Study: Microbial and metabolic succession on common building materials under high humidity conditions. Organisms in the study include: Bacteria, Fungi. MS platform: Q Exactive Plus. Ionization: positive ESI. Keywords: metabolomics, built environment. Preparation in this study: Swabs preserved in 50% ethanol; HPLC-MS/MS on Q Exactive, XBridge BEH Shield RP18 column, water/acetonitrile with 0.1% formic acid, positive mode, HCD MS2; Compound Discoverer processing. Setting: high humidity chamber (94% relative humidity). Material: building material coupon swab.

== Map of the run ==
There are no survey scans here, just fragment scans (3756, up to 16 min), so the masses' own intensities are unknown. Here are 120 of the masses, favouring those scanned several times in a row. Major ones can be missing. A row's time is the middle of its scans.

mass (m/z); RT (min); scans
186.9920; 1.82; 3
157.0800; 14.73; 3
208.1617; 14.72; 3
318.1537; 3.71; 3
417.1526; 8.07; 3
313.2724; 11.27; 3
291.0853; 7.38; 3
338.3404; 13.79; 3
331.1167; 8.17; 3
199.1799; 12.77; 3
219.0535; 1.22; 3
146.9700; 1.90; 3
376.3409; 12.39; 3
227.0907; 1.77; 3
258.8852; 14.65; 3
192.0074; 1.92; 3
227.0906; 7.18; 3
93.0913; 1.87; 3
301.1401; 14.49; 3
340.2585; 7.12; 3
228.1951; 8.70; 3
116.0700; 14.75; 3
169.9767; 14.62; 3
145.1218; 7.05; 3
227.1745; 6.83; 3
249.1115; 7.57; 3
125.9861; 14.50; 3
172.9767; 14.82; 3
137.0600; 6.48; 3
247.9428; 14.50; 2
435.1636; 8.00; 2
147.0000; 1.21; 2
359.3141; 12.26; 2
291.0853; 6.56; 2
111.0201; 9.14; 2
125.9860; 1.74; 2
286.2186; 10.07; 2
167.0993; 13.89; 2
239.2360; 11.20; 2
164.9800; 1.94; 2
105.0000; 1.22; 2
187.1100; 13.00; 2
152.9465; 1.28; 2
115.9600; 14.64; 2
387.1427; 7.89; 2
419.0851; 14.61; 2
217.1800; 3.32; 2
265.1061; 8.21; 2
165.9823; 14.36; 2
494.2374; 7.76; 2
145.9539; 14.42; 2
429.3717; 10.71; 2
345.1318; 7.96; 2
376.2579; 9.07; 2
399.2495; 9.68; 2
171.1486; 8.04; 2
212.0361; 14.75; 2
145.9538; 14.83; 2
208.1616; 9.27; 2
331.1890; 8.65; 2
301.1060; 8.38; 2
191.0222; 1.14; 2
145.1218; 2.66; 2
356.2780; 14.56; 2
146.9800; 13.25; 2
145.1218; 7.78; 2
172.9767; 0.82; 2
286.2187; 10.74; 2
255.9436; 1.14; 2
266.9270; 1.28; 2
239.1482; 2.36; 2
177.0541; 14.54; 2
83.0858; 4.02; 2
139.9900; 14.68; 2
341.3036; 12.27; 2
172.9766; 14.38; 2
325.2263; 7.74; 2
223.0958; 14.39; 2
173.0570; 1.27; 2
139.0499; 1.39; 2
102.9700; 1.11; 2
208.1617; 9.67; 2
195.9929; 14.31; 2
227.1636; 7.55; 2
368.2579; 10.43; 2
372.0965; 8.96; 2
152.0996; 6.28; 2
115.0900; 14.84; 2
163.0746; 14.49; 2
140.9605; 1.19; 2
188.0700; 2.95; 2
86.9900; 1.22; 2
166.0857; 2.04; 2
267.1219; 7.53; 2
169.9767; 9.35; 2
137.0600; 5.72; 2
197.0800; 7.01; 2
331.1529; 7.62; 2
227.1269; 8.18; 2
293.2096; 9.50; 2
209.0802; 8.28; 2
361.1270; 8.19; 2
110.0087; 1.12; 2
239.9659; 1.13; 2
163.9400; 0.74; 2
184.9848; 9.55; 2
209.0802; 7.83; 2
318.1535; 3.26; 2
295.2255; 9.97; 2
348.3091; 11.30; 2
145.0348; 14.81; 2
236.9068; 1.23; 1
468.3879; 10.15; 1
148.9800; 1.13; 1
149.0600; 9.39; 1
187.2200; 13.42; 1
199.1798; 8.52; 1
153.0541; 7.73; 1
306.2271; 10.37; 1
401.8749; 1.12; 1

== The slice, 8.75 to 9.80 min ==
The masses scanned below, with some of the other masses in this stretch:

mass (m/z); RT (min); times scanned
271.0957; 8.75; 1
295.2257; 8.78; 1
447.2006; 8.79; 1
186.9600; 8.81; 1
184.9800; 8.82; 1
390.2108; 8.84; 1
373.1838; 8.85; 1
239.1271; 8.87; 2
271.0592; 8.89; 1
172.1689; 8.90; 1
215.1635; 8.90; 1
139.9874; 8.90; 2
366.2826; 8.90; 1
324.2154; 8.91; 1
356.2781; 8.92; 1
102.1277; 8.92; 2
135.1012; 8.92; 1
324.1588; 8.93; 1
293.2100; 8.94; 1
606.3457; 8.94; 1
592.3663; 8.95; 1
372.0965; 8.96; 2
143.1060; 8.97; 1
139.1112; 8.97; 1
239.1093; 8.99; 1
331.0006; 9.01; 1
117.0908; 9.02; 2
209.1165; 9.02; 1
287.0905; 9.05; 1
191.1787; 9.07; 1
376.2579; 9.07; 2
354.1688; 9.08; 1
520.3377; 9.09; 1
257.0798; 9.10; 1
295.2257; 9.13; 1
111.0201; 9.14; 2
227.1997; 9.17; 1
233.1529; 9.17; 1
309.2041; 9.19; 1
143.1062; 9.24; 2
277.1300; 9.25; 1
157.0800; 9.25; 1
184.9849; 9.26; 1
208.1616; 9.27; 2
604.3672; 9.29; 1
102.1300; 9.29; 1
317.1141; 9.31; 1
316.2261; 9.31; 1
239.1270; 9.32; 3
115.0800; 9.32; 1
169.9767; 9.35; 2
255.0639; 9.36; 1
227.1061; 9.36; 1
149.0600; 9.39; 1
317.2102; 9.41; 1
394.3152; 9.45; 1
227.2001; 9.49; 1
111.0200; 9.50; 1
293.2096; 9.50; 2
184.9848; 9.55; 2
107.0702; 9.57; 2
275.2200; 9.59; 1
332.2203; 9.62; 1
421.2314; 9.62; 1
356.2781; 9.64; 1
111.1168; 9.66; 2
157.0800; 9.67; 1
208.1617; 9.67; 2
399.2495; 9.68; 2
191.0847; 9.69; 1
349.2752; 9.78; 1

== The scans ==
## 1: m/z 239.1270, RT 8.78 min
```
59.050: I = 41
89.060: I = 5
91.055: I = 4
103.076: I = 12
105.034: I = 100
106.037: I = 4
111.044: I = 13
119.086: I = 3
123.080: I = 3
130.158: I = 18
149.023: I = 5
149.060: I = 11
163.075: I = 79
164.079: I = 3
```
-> Ion C13H19O4+, likely [M+H]+ of C13H18O4; structure open.
Peak assignments: m/z 59.050 C3H7O+; m/z 89.060 C4H9O2+; m/z 103.076 C5H11O2+; m/z 105.034 C7H5O+; m/z 111.044 C6H7O2+; m/z 149.060 C9H9O2+; m/z 163.075 C10H11O2+
Possible structures for C13H18O4 [M+H]+ (probability): 2-[2-(2-methoxyethoxy)ethoxy]-1-phenylethanone, COCCOCCOCC(=O)c1ccccc1: 0.14; 1-(2-hydroxypropoxy)propan-2-yl benzoate, CC(O)COCC(C)OC(=O)c1ccccc1: 0.09; other: 0.77

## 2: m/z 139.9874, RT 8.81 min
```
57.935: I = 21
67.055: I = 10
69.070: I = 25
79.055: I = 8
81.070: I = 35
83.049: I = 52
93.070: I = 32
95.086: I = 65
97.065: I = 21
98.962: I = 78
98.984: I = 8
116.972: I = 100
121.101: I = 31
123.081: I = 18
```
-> No formula scored well. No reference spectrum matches.

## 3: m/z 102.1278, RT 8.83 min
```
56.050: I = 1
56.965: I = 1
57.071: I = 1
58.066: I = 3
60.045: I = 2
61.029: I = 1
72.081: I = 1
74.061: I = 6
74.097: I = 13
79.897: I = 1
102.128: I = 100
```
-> Ion C6H16N+, likely [M+H]+ of C6H15N; structure open.
Peak assignments: m/z 57.071 C4H9+; m/z 58.066 C3H8N+; m/z 72.081 C4H10N+; m/z 74.097 C4H12N+; m/z 102.128 precursor
Possible structures for C6H15N [M+H]+ (probability): Triethylamine, CCN(CC)CC: 0.56; other: 0.44

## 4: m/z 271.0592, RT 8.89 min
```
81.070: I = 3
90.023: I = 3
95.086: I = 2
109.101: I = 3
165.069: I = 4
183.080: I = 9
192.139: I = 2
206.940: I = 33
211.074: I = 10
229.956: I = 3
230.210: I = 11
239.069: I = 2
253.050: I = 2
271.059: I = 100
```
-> Ion formula probably C15H11O5+.

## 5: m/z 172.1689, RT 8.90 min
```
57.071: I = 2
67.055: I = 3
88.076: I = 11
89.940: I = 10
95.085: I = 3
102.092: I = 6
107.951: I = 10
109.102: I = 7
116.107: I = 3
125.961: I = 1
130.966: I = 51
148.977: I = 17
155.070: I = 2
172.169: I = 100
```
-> Ion C10H22NO+, likely [M+H]+ of C10H21NO; structure open.

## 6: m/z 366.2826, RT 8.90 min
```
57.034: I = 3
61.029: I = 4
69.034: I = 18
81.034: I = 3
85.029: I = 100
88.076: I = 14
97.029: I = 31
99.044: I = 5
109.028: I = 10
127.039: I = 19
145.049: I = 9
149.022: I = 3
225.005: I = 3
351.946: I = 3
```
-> Likely Lauryl glucoside, CCCCCCCCCCCCOC1OC(CO)C(O)C(O)C1O or a close isomer (C18H36O6, [M+NH4]+). Likely class: Fatty Acyls.
Peak assignments: m/z 69.034 C4H5O+; m/z 85.029 C4H5O2+; m/z 97.029 C5H5O2+; m/z 99.044 C5H7O2+; m/z 109.028 C6H5O2+; m/z 127.039 C6H7O3+; m/z 145.049 C6H9O4+

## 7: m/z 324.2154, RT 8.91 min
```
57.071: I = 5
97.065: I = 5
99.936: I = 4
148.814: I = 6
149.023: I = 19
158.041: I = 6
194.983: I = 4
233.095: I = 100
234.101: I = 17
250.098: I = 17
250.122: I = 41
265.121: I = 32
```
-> Ion C18H30NO4+, likely [M+NH4]+ of C18H26O4; structure open. Much of the strong signal is not assigned to this ion.

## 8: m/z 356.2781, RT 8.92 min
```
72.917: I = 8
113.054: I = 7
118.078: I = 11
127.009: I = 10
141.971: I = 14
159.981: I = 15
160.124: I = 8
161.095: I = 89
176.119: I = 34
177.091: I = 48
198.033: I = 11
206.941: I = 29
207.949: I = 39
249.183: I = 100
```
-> Ion formula probably C20H38NO4+. This scan alone may not settle the call. Much of the strong signal is not assigned to this ion.

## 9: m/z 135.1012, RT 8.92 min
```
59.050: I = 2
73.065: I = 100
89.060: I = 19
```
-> The ion is C6H15O3+.
Peak assignments: m/z 73.065 C4H9O+; m/z 89.060 C4H9O2+

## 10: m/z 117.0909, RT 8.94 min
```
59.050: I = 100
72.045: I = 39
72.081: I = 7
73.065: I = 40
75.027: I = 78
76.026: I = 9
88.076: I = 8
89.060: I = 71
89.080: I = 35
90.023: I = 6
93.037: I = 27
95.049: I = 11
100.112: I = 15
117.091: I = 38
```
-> The ion is C6H13O2+. Possibly formed in the source.
Peak assignments: m/z 59.050 C3H7O+; m/z 73.065 C4H9O+; m/z 89.060 C4H9O2+; m/z 117.091 precursor

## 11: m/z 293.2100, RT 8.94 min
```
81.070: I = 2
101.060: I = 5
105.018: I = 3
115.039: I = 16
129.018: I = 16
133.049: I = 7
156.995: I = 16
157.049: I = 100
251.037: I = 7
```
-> The ion is C18H29O3+. This scan alone may not settle the call. Much of the strong signal is not assigned to this ion.

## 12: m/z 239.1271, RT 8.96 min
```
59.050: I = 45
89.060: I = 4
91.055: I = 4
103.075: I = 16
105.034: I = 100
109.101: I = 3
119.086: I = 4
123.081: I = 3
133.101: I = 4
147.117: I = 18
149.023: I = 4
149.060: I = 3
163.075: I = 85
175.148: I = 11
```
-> Ion C13H19O4+, likely [M+H]+ of C13H18O4; structure open.
Peak assignments: m/z 59.050 C3H7O+; m/z 89.060 C4H9O2+; m/z 103.075 C5H11O2+; m/z 105.034 C7H5O+; m/z 133.101 C10H13+; m/z 147.117 C11H15+; m/z 163.075 C10H11O2+
Possible structures for C13H18O4 [M+H]+ (probability): 2-[2-(2-methoxyethoxy)ethoxy]-1-phenylethanone, COCCOCCOCC(=O)c1ccccc1: 0.14; 1-(2-hydroxypropoxy)propan-2-yl benzoate, CC(O)COCC(C)OC(=O)c1ccccc1: 0.09; other: 0.77

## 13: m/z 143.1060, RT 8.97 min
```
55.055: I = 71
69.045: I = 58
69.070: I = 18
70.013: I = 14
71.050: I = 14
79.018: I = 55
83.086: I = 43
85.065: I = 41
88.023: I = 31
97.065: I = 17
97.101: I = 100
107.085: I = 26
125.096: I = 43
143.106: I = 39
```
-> Ion C8H15O2+, likely [M+H]+ of C8H14O2; structure open.
Peak assignments: m/z 55.055 C4H7+; m/z 69.070 C5H9+; m/z 83.086 C6H11+; m/z 85.065 C5H9O+; m/z 97.065 C6H9O+; m/z 97.101 C7H13+; m/z 107.085 C8H11+; m/z 125.096 C8H13O+; m/z 143.106 precursor
Possible structures for C8H14O2 [M+H]+ (probability): CCCC1CCCC(=O)O1: 0.15; Cyclohexyl acetate, CC(=O)OC1CCCCC1: 0.07; hex-2-enyl acetate, CCCC=CCOC(C)=O: 0.03; other: 0.75

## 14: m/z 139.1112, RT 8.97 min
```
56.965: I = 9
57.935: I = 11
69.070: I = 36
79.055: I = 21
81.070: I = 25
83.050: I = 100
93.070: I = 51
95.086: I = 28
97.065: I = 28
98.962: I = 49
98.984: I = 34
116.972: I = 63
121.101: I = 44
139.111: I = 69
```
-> The ion is C9H15O+. Possibly formed in the source.
Peak assignments: m/z 69.070 C5H9+; m/z 79.055 C6H7+; m/z 81.070 C6H9+; m/z 83.050 C5H7O+; m/z 93.070 C7H9+; m/z 95.086 C7H11+; m/z 97.065 C6H9O+; m/z 121.101 C9H13+; m/z 139.111 precursor

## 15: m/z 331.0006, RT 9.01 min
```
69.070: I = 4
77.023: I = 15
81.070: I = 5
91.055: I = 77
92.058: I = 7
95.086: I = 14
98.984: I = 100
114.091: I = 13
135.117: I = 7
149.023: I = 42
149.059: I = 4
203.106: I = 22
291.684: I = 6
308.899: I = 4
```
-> Low-mass fragments fit 114.091 C6H12NO+, 95.086 C7H11+, 91.055 C7H7+, 77.023 C2H5O3+. Possible markers: 91.055 (benzyl or tropylium). No formula scored well. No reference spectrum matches.

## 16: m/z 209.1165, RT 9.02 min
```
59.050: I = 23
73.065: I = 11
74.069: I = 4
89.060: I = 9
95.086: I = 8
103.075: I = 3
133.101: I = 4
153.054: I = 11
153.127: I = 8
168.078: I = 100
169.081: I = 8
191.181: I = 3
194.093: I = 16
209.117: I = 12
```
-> Tentatively Elemicin, C=CCc1cc(OC)c(OC)c(OC)c1 (C12H16O3, [M+H]+).
Peak assignments: m/z 59.050 C3H7O+; m/z 73.065 C4H9O+; m/z 95.086 C7H11+; m/z 153.054 C8H9O3+; m/z 153.127 C10H17O+; m/z 168.078 C9H12O3+•; m/z 194.093 C11H14O3+•; m/z 209.117 precursor
Possible structures for C12H16O3 [M+H]+ (probability): Elemicin, C=CCc1cc(OC)c(OC)c(OC)c1: 0.51; gamma-Asarone, C=CCc1cc(OC)c(OC)cc1OC: 0.23; other: 0.26

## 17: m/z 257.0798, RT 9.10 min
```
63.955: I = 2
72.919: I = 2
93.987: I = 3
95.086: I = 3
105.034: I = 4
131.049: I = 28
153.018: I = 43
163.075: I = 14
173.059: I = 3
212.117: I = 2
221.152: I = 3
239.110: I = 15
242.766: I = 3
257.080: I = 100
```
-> Likely Pinocembrin, O=C1CC(c2ccccc2)Oc2cc(O)cc(O)c21 (C15H12O4, [M+H]+).
Peak assignments: m/z 105.034 C7H5O+ benzoyl; m/z 131.049 C9H7O+; m/z 153.018 C7H5O4+; m/z 173.059 C11H9O2+; m/z 257.080 precursor
Possible structures for C15H12O4 [M+H]+ (probability): Pinocembrin, O=C1CC(c2ccccc2)Oc2cc(O)cc(O)c21: 0.78; Pinocembrin chalcone, O=C(C=Cc1ccccc1)c1c(O)cc(O)cc1O: 0.06; other: 0.16

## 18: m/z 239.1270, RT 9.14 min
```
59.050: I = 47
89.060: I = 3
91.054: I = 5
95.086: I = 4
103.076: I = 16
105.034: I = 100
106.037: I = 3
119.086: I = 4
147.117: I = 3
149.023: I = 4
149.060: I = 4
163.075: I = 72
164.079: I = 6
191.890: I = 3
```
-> Ion C13H19O4+, likely [M+H]+ of C13H18O4; structure open.
Peak assignments: m/z 59.050 C3H7O+; m/z 91.054 C7H7+; m/z 103.076 C5H11O2+; m/z 105.034 C7H5O+; m/z 163.075 C10H11O2+
Possible structures for C13H18O4 [M+H]+ (probability): 2-[2-(2-methoxyethoxy)ethoxy]-1-phenylethanone, COCCOCCOCC(=O)c1ccccc1: 0.14; 1-(2-hydroxypropoxy)propan-2-yl benzoate, CC(O)COCC(C)OC(=O)c1ccccc1: 0.09; other: 0.77

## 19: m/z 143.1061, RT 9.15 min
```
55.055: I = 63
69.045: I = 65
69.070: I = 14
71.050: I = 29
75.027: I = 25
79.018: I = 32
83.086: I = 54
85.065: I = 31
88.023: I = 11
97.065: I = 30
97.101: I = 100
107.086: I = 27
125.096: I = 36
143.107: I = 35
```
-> Ion C8H15O2+, likely [M+H]+ of C8H14O2; structure open.
Peak assignments: m/z 55.055 C4H7+; m/z 69.070 C5H9+; m/z 71.050 C4H7O+; m/z 83.086 C6H11+; m/z 85.065 C5H9O+; m/z 97.065 C6H9O+; m/z 97.101 C7H13+; m/z 107.086 C8H11+; m/z 125.096 C8H13O+; m/z 143.107 precursor
Possible structures for C8H14O2 [M+H]+ (probability): CCCC1CCCC(=O)O1: 0.15; Cyclohexyl acetate, CC(=O)OC1CCCCC1: 0.07; hex-2-enyl acetate, CCCC=CCOC(C)=O: 0.03; other: 0.75

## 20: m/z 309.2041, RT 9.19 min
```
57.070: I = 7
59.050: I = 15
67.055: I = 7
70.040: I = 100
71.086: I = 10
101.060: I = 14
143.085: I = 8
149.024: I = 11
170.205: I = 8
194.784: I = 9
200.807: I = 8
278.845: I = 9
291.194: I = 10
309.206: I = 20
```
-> Ion formula probably C18H29O4+. This scan alone may not settle the call.
Peak assignments: m/z 57.070 C4H9+; m/z 59.050 C3H7O+; m/z 67.055 C5H7+; m/z 71.086 C5H11+; m/z 101.060 C5H9O2+; m/z 143.085 C11H11+; m/z 149.024 C8H5O3+; m/z 291.194 C18H27O3+; m/z 309.206 precursor

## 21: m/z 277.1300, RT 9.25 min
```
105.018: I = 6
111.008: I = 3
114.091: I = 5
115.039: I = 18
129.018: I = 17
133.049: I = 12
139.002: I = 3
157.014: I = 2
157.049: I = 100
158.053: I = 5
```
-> Low-mass fragments fit 115.039 C5H7O3+, 105.018 C3H5O4+. No formula scored well. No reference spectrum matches.

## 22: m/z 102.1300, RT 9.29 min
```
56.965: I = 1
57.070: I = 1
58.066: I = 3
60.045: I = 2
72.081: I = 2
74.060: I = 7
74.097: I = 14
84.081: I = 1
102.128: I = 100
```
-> Ion C6H16N+, likely [M+H]+ of C6H15N; structure open. Likely class: Organonitrogen compounds.
Peak assignments: m/z 57.070 C4H9+; m/z 58.066 C3H8N+; m/z 72.081 C4H10N+; m/z 74.097 C4H12N+; m/z 102.128 precursor
Possible structures for C6H15N [M+H]+ (probability): Triethylamine, CCN(CC)CC: 0.14; hexylamine, CCCCCCN: 0.09; methanidyl(pentan-2-yl)azanium, [CH2-][NH2+]C(C)CCC: 0.06; other: 0.71

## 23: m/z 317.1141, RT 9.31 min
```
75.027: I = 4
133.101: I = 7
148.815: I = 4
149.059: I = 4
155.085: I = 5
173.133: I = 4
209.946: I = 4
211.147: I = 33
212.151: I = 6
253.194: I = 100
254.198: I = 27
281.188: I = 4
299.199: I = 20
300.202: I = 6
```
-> Ion formula probably C19H18NaO3+. Another ion of the same compound would help confirm this. Much of the strong signal is not assigned to this ion.

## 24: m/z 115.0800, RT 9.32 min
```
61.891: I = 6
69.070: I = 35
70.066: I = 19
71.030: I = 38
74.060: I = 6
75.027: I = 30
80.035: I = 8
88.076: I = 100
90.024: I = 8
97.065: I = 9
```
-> No formula scored well. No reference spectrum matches.

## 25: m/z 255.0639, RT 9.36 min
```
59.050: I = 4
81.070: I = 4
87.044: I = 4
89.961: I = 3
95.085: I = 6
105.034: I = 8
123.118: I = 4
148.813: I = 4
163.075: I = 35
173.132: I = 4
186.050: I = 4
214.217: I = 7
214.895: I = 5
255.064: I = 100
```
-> Ion formula probably C15H11O4+. This scan alone may not settle the call.

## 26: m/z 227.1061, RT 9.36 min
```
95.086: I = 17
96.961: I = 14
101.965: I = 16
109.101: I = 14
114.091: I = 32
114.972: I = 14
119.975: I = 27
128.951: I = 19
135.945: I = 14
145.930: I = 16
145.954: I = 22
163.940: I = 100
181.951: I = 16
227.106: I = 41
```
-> The ion is C15H15O2+. This scan alone may not settle the call. Much of the strong signal is not assigned to this ion.

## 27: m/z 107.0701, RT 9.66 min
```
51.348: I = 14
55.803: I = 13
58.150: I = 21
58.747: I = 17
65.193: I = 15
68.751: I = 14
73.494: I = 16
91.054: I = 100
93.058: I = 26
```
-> The ion is C4H11O3+. This scan alone may not settle the call. Much of the strong signal is not assigned to this ion.

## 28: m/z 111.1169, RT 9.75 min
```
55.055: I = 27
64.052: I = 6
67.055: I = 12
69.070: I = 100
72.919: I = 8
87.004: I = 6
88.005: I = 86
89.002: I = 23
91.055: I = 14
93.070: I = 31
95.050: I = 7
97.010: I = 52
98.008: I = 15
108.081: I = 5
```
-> The ion is C8H15+. Possibly formed in the source.

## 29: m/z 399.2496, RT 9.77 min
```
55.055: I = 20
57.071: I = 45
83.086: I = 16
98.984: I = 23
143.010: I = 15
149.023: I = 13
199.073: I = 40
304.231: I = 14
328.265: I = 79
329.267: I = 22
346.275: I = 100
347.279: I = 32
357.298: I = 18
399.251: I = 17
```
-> The ion is C18H40O7P+. Much of the strong signal is not assigned to this ion.

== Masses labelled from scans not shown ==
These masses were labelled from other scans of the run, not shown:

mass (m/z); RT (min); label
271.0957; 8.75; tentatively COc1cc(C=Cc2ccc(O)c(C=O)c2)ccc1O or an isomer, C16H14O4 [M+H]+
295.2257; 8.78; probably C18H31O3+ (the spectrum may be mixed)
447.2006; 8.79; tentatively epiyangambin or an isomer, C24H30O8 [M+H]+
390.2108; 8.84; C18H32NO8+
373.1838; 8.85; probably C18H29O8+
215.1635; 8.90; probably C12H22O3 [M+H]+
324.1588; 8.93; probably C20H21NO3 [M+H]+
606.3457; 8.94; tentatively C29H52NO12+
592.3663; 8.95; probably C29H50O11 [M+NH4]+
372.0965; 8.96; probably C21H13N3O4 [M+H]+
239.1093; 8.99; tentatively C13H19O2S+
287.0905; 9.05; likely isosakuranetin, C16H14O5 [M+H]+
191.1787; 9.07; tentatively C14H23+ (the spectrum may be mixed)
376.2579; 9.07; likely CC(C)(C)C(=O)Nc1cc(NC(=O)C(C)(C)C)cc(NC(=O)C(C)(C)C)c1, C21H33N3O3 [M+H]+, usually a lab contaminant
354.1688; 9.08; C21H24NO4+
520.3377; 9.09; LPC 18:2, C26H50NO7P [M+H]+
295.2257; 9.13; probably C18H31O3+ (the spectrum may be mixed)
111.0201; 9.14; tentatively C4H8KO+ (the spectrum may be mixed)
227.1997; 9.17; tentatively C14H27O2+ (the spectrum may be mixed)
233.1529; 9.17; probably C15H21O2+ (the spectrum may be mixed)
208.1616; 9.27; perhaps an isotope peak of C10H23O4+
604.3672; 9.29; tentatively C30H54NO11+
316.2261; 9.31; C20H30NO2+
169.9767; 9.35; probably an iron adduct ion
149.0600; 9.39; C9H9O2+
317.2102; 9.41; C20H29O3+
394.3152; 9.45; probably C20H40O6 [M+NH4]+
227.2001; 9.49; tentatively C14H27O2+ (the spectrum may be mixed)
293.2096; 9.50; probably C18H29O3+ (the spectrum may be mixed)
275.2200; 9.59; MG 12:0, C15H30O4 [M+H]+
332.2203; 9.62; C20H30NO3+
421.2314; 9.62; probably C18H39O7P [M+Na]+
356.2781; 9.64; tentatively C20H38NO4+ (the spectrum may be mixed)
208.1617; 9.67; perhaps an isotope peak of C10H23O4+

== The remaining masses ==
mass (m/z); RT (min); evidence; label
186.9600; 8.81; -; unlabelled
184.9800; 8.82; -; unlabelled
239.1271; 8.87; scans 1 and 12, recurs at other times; probably C13H18O4 [M+H]+ (perhaps background, or a peak's tail)
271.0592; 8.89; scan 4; tentatively C15H11O5+
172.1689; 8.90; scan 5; probably C10H21NO [M+H]+
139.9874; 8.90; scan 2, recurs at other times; unlabelled (perhaps background, or a peak's tail)
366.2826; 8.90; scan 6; likely Lauryl glucoside or an isomer, C18H36O6 [M+NH4]+, usually a lab contaminant
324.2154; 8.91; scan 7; probably C18H26O4 [M+NH4]+ (the spectrum may be mixed)
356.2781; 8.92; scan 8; tentatively C20H38NO4+ (the spectrum may be mixed)
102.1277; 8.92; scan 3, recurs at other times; probably C6H15N [M+H]+ (perhaps background, or a peak's tail)
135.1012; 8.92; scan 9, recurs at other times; C6H15O3+ (perhaps background, or a peak's tail)
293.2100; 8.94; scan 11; probably C18H29O3+ (the spectrum may be mixed)
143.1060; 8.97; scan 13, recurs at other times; probably C8H14O2 [M+H]+ (perhaps background, or a peak's tail)
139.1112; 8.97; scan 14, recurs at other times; C9H15O+ (perhaps background, or a peak's tail)
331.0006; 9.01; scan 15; unlabelled
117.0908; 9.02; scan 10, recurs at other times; C6H13O2+ (perhaps background, or a peak's tail)
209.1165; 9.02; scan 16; tentatively Elemicin, C12H16O3 [M+H]+
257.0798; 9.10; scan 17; likely Pinocembrin, C15H12O4 [M+H]+
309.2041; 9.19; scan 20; tentatively C18H29O4+
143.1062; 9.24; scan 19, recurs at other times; probably C8H14O2 [M+H]+ (perhaps background, or a peak's tail)
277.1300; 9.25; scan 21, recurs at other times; unlabelled (perhaps background, or a peak's tail)
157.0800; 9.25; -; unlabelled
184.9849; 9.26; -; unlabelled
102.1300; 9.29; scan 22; probably C6H15N [M+H]+
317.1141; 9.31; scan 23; tentatively C19H18NaO3+ (the spectrum may be mixed)
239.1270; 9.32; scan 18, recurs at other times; probably C13H18O4 [M+H]+ (perhaps background, or a peak's tail)
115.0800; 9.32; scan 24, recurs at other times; unlabelled (perhaps background, or a peak's tail)
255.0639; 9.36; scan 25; tentatively C15H11O4+
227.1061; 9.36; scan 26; probably C15H15O2+ (the spectrum may be mixed)
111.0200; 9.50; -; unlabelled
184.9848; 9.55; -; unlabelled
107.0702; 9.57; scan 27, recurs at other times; probably C4H11O3+ (the spectrum may be mixed) (perhaps background, or a peak's tail)
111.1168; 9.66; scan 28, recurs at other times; probably C8H15+ (perhaps background, or a peak's tail)
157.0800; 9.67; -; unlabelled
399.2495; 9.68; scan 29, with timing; probably [M+H]+ of the molecule that gives 421.2314 (C18H39O7P)
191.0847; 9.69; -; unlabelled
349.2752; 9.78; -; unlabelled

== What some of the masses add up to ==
- At 9.62 min, 2 masses probably come from one molecule, C18H39O7P: 421.2314 [M+Na]+ and 399.2495 [M+H]+.